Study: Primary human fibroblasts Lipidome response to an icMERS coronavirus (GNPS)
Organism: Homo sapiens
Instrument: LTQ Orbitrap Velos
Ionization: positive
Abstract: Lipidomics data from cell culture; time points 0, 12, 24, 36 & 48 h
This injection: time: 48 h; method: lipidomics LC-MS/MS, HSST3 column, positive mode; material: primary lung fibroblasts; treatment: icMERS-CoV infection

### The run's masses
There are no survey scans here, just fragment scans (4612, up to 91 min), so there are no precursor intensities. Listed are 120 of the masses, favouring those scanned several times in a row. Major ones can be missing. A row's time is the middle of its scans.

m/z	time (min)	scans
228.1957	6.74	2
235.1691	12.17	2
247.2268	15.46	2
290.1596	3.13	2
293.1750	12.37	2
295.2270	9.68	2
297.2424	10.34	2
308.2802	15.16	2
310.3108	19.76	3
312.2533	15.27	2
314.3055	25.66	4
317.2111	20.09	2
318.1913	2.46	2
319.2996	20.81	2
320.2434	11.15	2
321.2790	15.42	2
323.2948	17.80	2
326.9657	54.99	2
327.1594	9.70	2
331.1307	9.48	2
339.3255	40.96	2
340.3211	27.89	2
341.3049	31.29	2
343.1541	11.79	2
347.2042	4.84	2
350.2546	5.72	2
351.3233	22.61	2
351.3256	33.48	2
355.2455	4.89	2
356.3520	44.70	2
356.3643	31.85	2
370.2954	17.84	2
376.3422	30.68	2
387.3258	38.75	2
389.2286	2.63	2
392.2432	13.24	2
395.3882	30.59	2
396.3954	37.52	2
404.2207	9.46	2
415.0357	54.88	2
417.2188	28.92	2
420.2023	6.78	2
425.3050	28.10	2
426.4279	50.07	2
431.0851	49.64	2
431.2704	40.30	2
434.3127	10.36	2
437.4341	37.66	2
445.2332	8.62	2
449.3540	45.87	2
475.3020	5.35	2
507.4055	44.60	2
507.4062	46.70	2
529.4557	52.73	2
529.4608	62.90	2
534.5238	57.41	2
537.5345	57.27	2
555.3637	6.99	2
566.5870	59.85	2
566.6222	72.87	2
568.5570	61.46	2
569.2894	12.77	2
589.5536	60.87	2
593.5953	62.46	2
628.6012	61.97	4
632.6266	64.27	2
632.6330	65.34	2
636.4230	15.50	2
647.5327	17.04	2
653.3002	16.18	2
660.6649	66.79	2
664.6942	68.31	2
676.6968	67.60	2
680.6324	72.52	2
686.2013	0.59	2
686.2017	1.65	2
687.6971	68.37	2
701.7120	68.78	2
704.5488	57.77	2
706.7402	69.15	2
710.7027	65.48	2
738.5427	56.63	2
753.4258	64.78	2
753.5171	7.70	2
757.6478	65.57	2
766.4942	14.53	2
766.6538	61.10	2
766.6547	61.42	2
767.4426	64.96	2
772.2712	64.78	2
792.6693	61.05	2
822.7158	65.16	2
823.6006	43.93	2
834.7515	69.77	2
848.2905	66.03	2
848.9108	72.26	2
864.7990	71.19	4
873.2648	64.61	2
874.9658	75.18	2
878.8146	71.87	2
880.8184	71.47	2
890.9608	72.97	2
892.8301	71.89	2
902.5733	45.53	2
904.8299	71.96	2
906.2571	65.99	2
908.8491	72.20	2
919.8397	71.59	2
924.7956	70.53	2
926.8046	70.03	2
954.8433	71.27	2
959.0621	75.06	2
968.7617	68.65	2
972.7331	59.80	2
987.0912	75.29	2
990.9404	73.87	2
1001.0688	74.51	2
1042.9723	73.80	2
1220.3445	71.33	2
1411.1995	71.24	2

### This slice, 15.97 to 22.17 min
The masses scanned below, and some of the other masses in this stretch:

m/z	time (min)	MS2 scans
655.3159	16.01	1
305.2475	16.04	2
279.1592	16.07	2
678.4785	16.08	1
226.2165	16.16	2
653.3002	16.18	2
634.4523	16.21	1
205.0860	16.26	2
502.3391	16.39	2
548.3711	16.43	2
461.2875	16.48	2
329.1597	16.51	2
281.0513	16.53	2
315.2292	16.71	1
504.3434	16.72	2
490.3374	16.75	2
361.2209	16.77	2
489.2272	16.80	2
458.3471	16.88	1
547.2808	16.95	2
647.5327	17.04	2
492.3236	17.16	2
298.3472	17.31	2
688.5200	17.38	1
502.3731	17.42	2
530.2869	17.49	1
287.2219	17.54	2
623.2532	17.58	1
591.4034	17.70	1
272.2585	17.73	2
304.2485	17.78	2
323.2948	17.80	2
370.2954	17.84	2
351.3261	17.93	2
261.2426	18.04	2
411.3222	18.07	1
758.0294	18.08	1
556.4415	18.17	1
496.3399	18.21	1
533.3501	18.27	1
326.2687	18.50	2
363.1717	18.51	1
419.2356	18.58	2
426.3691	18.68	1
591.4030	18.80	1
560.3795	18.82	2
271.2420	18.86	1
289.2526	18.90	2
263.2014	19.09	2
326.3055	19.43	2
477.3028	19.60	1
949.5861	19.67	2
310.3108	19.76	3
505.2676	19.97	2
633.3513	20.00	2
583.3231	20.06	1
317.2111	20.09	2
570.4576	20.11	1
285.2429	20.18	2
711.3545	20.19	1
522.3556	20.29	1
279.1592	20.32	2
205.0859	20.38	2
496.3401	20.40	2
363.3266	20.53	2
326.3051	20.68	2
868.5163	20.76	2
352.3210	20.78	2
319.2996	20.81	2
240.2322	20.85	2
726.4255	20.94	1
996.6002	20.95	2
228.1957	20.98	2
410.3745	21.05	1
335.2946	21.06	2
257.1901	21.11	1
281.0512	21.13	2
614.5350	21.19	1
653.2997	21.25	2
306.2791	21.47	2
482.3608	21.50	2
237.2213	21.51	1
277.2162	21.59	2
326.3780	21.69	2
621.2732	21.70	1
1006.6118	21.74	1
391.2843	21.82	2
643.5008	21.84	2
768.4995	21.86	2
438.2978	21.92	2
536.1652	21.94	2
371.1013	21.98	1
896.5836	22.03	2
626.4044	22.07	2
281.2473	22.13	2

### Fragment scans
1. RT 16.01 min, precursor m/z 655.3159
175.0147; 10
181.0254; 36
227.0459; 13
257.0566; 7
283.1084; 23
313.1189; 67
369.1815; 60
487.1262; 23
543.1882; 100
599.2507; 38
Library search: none. Tentative formulas, best first: C40H44N2NaO5+, score 0.22. Losses from the precursor: C4H8 to 599.2507.

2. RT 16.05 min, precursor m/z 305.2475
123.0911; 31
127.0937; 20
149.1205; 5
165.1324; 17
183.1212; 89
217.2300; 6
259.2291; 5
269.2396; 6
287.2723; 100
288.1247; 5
The ion is C20H33O2+. A better scan would help confirm this. Much of the strong signal is not assigned to this ion.

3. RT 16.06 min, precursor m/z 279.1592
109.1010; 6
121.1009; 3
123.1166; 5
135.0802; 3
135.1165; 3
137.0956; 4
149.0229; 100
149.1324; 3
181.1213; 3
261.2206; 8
Ion C16H23O4+, likely [M+H]+ of C16H22O4; structure open. (p = 0.93). Class: Benzene and substituted derivatives.
Assigned peaks:
- 109.1010 C8H13+
- 123.1166 C9H15+
- 137.0956 C9H13O+
- 149.0229 C8H5O3+

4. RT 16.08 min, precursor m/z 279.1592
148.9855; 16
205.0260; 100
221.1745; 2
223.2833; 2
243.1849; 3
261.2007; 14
The ion is C16H23O4+. A better scan would help confirm this. Much of the strong signal is not assigned to this ion.

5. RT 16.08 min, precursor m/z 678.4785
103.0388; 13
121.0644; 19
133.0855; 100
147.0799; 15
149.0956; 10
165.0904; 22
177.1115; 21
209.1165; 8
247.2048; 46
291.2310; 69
Tentatively CCCCCCCCCc1ccc(OCCOCCOCCOCCOCCOCCOCCOCCOCCOCCO)cc1 or a related isomer (C35H64O11, [M+NH4]+). (p = 0.53). Class: Phenol ethers.
Assigned peaks:
- 103.0388 C4H7O3+
- 121.0644 C8H9O+
- 133.0855 C6H13O3+
- 147.0799 C10H11O+
- 149.0956 C10H13O+
- 165.0904 C10H13O2+
- 177.1115 C8H17O4+
- 209.1165 C12H17O3+
- 247.2048 C17H27O+
- 291.2310 C19H31O2+
Possible structures for C35H64O11 [M+NH4]+ (probability):
- CCCCCCCCCc1ccc(OCCOCCOCCOCCOCCOCCOCCOCCOCCOCCO)cc1: 22%
- CC(C)CC(C)CC(C)c1ccc(OCCOCCOCCOCCOCCOCCOCCOCCOCCOCCO)cc1: 6%
- CCC(C)CCC(CC)c1ccc(OCCOCCOCCOCCOCCOCCOCCOCCOCCOCCO)cc1: 6%
- CCCCCCC(C)(C)c1ccc(OCCOCCOCCOCCOCCOCCOCCOCCOCCOCCO)cc1: 4%
- CC(C)CCCCCCc1ccc(OCCOCCOCCOCCOCCOCCOCCOCCOCCOCCO)cc1: 3%
- none of these: 59%

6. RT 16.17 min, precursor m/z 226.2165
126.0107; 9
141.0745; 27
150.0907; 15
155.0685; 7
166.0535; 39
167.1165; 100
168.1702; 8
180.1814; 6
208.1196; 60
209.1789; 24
Ion formula probably C14H28NO+. A better scan would help confirm this. Much of the strong signal is not assigned to this ion.

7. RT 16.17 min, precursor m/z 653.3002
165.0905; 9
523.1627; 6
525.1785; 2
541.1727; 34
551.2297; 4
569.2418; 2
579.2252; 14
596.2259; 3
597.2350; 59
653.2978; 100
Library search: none. Tentative formulas, best first: C29H49O16+, score 0.63. If right, neutral C29H48O16, [M+H]+. If C29H49O16+: fragments: 597.2350 C25H41O16+, 579.2252 C25H39O15+, 551.2297 C24H39O14+, 541.1727 C21H33O16+, 523.1627 C21H31O15+, 165.0905 C10H13O2+. Losses from the precursor: C4H8 to 597.2350.

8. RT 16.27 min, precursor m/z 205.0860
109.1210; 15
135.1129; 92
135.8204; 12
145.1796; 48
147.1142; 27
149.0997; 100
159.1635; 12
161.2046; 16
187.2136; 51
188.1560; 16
The ion is C12H13O3+. A better scan would help confirm this. Much of the strong signal is not assigned to this ion.

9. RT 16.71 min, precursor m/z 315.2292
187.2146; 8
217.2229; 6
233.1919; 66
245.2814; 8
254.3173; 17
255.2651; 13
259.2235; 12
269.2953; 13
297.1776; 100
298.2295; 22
Ion formula probably C19H32NaO2+. Another ion of the same compound would help confirm this.

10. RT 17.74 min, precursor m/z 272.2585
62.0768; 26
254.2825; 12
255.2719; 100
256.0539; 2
The ion is C16H34NO2+. Much of the strong signal is not assigned to this ion.

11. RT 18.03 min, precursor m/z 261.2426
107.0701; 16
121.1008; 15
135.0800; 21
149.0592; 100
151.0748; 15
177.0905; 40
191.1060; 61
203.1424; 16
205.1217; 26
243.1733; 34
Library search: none. No formula scored well. By mass alone: 107.0701 C4H11O3+.

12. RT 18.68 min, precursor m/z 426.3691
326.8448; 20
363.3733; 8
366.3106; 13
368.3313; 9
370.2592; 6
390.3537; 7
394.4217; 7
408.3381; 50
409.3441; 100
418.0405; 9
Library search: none. Tentative formulas, best first: C29H48NO+, score 0.31. Losses from the precursor: NH3 to 409.3441.

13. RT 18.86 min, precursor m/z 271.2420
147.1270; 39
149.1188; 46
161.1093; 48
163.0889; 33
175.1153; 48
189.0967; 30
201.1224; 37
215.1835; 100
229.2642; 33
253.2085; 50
The ion is C20H31+. Another ion of the same compound would help confirm this. Much of the strong signal is not assigned to this ion.

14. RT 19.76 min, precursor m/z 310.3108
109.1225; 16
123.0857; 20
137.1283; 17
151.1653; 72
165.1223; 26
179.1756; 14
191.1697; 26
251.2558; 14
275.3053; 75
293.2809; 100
Ion formula probably C20H40NO+. Much of the strong signal is not assigned to this ion.

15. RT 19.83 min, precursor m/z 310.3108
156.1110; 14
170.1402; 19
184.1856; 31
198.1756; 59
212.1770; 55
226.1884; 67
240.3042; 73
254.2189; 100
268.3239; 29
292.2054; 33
Ion formula probably C20H40NO+. A better scan would help confirm this. Much of the strong signal is not assigned to this ion.

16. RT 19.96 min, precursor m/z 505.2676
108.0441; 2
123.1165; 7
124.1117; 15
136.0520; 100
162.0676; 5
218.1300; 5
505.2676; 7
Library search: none. No formula scored well. By mass alone: 124.1117 C8H14N+, 123.1165 C9H15+.

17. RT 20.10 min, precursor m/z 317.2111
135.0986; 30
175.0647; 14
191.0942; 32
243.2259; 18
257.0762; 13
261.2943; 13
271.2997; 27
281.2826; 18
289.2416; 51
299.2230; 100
The ion is C20H29O3+. A better scan would help confirm this. Much of the strong signal is not assigned to this ion.

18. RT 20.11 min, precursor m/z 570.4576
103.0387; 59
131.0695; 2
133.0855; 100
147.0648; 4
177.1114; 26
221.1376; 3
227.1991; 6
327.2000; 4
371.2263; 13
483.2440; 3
Ion C29H64NO9+, likely [M+NH4]+ of C29H60O9; structure open. (p = 0.87). Class: Organooxygen compounds.
Assigned peaks:
- 103.0387 C4H7O3+
- 133.0855 C6H13O3+
- 147.0648 C6H11O4+
- 177.1114 C8H17O4+
- 227.1991 C14H27O2+
- 371.2263 C16H35O9+
Possible structures for C29H60O9 [M+NH4]+ (probability):
- CCCCCCCCCCCC(C)OCCOCCOCCOCCOCCOCCOCCOCCO: 27%
- CCCCCCCCCCCCCOCCOCCOCCOCCOCCOCCOCCOCCO: 18%
- none of these: 55%

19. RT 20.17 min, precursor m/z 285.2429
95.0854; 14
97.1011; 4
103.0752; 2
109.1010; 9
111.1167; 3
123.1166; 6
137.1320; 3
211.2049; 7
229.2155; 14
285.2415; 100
Tentatively the lipid MG 14:0 (C17H34O4, [M+H-H2O]+). (p = 0.59).
Assigned peaks:
- 95.0854 C7H11+
- 97.1011 C7H13+
- 103.0752 C5H11O2+
- 109.1010 C8H13+
- 111.1167 C8H15+
- 123.1166 C9H15+
- 137.1320 C10H17+
- 211.2049 C14H27O+
- 229.2155 C14H29O2+
- 285.2415 C17H33O3+ precursor

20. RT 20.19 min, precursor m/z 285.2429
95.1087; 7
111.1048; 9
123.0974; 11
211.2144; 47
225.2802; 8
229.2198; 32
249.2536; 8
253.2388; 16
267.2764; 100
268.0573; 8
The ion is C17H33O3+. A better scan would help confirm this. Much of the strong signal is not assigned to this ion.

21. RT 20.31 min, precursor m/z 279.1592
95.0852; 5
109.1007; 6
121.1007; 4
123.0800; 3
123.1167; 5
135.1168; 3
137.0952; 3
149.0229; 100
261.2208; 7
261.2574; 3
Ion C16H23O4+, likely [M+H]+ of C16H22O4; structure open. (p = 0.95). Class: Benzene and substituted derivatives.
Assigned peaks:
- 95.0852 C7H11+
- 109.1007 C8H13+
- 123.1167 C9H15+
- 149.0229 C8H5O3+

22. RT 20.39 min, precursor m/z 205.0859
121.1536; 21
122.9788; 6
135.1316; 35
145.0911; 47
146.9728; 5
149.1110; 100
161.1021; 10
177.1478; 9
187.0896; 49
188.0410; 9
The ion is C12H13O3+. A better scan would help confirm this. Much of the strong signal is not assigned to this ion.

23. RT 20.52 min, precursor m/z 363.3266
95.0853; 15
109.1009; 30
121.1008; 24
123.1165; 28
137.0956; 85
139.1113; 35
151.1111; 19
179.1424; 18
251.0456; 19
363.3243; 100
Ion formula probably C24H43O2+. (p = 0.81).
Assigned peaks:
- 95.0853 C7H11+
- 109.1009 C8H13+
- 121.1008 C9H13+
- 123.1165 C9H15+
- 137.0956 C9H13O+
- 139.1113 C9H15O+
- 151.1111 C10H15O+
- 179.1424 C12H19O+
- 363.3243 C24H43O2+ precursor

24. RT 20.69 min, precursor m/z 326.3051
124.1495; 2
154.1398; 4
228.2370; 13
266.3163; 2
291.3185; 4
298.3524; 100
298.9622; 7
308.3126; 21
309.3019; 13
Ion formula probably C20H40NO2+. Much of the strong signal is not assigned to this ion.

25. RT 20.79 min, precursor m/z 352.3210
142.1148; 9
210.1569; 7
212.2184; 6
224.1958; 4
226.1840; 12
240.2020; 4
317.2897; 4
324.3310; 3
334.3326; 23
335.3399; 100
The ion is C22H42NO2+. A better scan would help confirm this. Much of the strong signal is not assigned to this ion.

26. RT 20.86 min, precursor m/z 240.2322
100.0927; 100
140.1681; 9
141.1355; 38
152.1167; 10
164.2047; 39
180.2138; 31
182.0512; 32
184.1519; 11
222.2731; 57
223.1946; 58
Ion formula probably C15H30NO+. Much of the strong signal is not assigned to this ion.

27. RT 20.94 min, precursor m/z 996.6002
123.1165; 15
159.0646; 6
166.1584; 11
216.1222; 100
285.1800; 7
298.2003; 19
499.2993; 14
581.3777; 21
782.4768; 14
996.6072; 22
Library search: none. No formula scored well. By mass alone: 166.1584 C11H20N+, 123.1165 C9H15+.

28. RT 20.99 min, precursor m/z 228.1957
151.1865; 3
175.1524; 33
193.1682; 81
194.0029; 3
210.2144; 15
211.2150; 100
The ion is C13H26NO2+. A better scan would help confirm this. Much of the strong signal is not assigned to this ion.

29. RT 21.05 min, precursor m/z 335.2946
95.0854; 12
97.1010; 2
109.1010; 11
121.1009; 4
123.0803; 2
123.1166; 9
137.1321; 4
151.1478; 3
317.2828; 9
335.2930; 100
Ion C22H39O2+, likely [M+H]+ of C22H38O2; structure open. (p = 0.84). Class: Fatty Acyls.
Assigned peaks:
- 95.0854 C7H11+
- 97.1010 C7H13+
- 109.1010 C8H13+
- 121.1009 C9H13+
- 123.0803 C8H11O+
- 123.1166 C9H15+
- 137.1321 C10H17+
- 151.1478 C11H19+
- 317.2828 C22H37O+
- 335.2930 C22H39O2+ precursor

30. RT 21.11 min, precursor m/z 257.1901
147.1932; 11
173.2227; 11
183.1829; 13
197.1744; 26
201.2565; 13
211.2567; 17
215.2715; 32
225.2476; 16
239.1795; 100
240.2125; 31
Ion formula probably C18H25O+.

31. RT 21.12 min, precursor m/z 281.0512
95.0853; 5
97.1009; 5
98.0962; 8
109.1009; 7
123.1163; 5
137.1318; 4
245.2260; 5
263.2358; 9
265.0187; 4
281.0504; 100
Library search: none. No formula scored well. By mass alone: 98.0962 C6H12N+.

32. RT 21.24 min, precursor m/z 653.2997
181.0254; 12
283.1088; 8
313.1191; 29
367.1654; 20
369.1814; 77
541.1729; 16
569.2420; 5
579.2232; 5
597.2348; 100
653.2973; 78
Ion formula probably C33H51O9P2+. (p = 0.58).
Assigned peaks:
- 181.0254 C5H10O5P+
- 283.1088 C14H20O4P+
- 369.1814 C19H30O5P+
- 541.1729 C25H35O9P2+
- 569.2420 C28H43O8P2+
- 579.2232 C29H41O8P2+
- 597.2348 C29H43O9P2+
- 653.2973 C33H51O9P2+ precursor

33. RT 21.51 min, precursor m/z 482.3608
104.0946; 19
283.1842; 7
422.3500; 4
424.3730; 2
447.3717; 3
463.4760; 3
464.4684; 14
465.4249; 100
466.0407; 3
The ion is C24H53NO6P+. A better scan would help confirm this. Much of the strong signal is not assigned to this ion.

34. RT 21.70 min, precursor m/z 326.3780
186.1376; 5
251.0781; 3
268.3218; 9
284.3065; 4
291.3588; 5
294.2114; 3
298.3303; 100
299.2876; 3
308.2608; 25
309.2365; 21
Ion formula probably C22H48N+. Much of the strong signal is not assigned to this ion.

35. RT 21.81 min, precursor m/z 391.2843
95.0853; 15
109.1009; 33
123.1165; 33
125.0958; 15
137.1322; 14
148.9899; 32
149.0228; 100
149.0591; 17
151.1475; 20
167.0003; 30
Ion formula probably C24H39O4+. (p = 0.86).
Assigned peaks:
- 95.0853 C7H11+
- 109.1009 C8H13+
- 123.1165 C9H15+
- 125.0958 C8H13O+
- 137.1322 C10H17+
- 149.0228 C8H5O3+
- 149.0591 C9H9O2+
- 151.1475 C11H19+

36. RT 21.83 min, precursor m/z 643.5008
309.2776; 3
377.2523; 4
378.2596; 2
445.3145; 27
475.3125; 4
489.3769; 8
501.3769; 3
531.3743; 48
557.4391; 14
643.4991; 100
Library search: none. Tentative formulas, best first: C39H67N2O5+, score 0.53. If right, neutral C39H66N2O5, [M+H]+. If C39H67N2O5+: fragment formulas: 531.3743 C31H51N2O5+, 475.3125 C27H43N2O5+, 309.2776 C20H37O2+.

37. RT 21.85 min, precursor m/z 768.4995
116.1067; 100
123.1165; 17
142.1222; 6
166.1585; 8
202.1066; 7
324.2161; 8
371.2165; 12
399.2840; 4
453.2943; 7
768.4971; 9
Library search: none. No formula scored well. By mass alone: 166.1585 C11H20N+, 123.1165 C9H15+.

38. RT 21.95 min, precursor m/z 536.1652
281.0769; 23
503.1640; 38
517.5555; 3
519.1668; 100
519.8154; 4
Reads as siloxane background ion. A better scan would help confirm this. (p = 0.93)

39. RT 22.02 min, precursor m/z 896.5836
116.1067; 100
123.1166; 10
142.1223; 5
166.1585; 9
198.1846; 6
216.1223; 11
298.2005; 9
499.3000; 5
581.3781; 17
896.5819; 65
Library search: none. No formula scored well. By mass alone: 166.1585 C11H20N+, 123.1166 C9H15+.

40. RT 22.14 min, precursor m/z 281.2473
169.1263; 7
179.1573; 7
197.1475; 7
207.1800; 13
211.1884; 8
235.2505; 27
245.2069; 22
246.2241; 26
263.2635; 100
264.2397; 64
The ion is C18H33O2+. A better scan would help confirm this. Much of the strong signal is not assigned to this ion.

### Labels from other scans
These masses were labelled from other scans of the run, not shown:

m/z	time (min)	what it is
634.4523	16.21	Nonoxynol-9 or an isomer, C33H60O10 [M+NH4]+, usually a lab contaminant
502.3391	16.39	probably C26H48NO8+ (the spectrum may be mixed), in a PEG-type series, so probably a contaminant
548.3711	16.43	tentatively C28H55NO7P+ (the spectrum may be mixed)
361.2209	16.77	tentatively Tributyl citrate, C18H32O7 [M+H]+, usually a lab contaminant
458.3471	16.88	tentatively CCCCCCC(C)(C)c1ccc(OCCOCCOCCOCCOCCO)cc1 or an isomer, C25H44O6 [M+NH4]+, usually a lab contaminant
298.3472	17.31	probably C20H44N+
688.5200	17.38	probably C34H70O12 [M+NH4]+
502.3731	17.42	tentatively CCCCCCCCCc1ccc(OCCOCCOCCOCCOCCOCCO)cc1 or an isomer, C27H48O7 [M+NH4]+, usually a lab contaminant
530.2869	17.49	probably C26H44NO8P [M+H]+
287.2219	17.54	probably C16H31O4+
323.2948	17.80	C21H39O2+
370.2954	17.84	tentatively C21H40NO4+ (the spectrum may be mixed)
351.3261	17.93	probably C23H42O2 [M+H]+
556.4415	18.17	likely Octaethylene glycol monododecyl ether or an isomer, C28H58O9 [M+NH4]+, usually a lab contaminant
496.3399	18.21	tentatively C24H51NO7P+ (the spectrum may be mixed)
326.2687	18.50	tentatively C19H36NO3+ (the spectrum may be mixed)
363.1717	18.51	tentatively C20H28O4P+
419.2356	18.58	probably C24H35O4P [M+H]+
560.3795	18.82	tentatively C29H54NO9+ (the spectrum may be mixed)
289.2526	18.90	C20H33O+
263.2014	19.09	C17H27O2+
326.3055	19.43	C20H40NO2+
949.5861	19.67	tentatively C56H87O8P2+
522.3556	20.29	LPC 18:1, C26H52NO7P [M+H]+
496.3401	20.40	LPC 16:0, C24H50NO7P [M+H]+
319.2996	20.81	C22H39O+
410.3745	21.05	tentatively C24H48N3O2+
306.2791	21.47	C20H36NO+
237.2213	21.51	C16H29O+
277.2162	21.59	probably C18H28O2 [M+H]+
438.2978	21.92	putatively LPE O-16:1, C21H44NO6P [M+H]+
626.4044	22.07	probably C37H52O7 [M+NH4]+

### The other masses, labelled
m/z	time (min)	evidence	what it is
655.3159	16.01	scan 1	not assigned
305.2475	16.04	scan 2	probably C20H33O2+ (the spectrum may be mixed)
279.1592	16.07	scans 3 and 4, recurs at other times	probably C16H22O4 [M+H]+ (perhaps background, or a peak's tail)
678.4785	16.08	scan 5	tentatively CCCCCCCCCc1ccc(OCCOCCOCCOCCOCCOCCOCCOCCOCCOCCO)cc1 or an isomer, C35H64O11 [M+NH4]+, usually a lab contaminant
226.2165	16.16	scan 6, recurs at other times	tentatively C14H28NO+ (the spectrum may be mixed) (perhaps background, or a peak's tail)
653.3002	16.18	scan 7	not assigned
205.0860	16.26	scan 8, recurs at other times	probably C12H13O3+ (the spectrum may be mixed) (perhaps background, or a peak's tail)
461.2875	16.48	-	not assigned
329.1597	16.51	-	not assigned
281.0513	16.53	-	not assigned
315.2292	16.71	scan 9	tentatively C19H32NaO2+
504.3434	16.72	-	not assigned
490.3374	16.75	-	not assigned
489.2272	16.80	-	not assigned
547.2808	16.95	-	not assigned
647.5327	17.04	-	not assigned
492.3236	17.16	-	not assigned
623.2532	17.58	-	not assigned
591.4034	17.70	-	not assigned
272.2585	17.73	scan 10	probably C16H34NO2+ (the spectrum may be mixed)
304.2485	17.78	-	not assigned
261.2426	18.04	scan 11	not assigned
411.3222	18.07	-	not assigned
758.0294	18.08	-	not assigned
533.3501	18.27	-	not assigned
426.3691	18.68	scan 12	not assigned
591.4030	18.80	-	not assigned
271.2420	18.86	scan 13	probably C20H31+ (the spectrum may be mixed)
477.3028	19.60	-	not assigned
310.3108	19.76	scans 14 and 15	tentatively C20H40NO+ (the spectrum may be mixed)
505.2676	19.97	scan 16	not assigned
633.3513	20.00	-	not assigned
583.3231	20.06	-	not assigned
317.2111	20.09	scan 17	probably C20H29O3+ (the spectrum may be mixed)
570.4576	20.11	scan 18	probably C29H60O9 [M+NH4]+
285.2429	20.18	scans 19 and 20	tentatively MG 14:0, C17H34O4 [M+H-H2O]+
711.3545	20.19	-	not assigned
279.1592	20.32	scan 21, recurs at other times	probably C16H22O4 [M+H]+ (perhaps background, or a peak's tail)
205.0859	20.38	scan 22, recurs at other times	probably C12H13O3+ (the spectrum may be mixed) (perhaps background, or a peak's tail)
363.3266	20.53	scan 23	tentatively C24H43O2+
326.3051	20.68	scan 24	tentatively C20H40NO2+ (the spectrum may be mixed)
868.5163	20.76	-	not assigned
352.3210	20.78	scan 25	probably C22H42NO2+ (the spectrum may be mixed)
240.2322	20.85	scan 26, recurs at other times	tentatively C15H30NO+ (the spectrum may be mixed) (perhaps background, or a peak's tail)
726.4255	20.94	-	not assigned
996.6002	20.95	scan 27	not assigned
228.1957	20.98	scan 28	probably C13H26NO2+ (the spectrum may be mixed)
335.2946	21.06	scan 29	probably C22H38O2 [M+H]+
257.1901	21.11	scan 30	tentatively C18H25O+
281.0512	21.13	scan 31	not assigned
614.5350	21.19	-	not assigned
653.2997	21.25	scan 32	tentatively C33H51O9P2+
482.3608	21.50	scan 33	probably C24H53NO6P+ (the spectrum may be mixed)
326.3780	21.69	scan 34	tentatively C22H48N+ (the spectrum may be mixed)
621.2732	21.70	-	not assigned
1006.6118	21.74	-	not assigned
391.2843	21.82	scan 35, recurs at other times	tentatively C24H39O4+ (perhaps background, or a peak's tail)
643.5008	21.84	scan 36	not assigned
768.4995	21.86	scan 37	not assigned
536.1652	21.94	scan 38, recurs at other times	probably a siloxane background ion (perhaps background, or a peak's tail)
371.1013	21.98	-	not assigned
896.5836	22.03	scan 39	not assigned
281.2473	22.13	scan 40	probably C18H33O2+ (the spectrum may be mixed)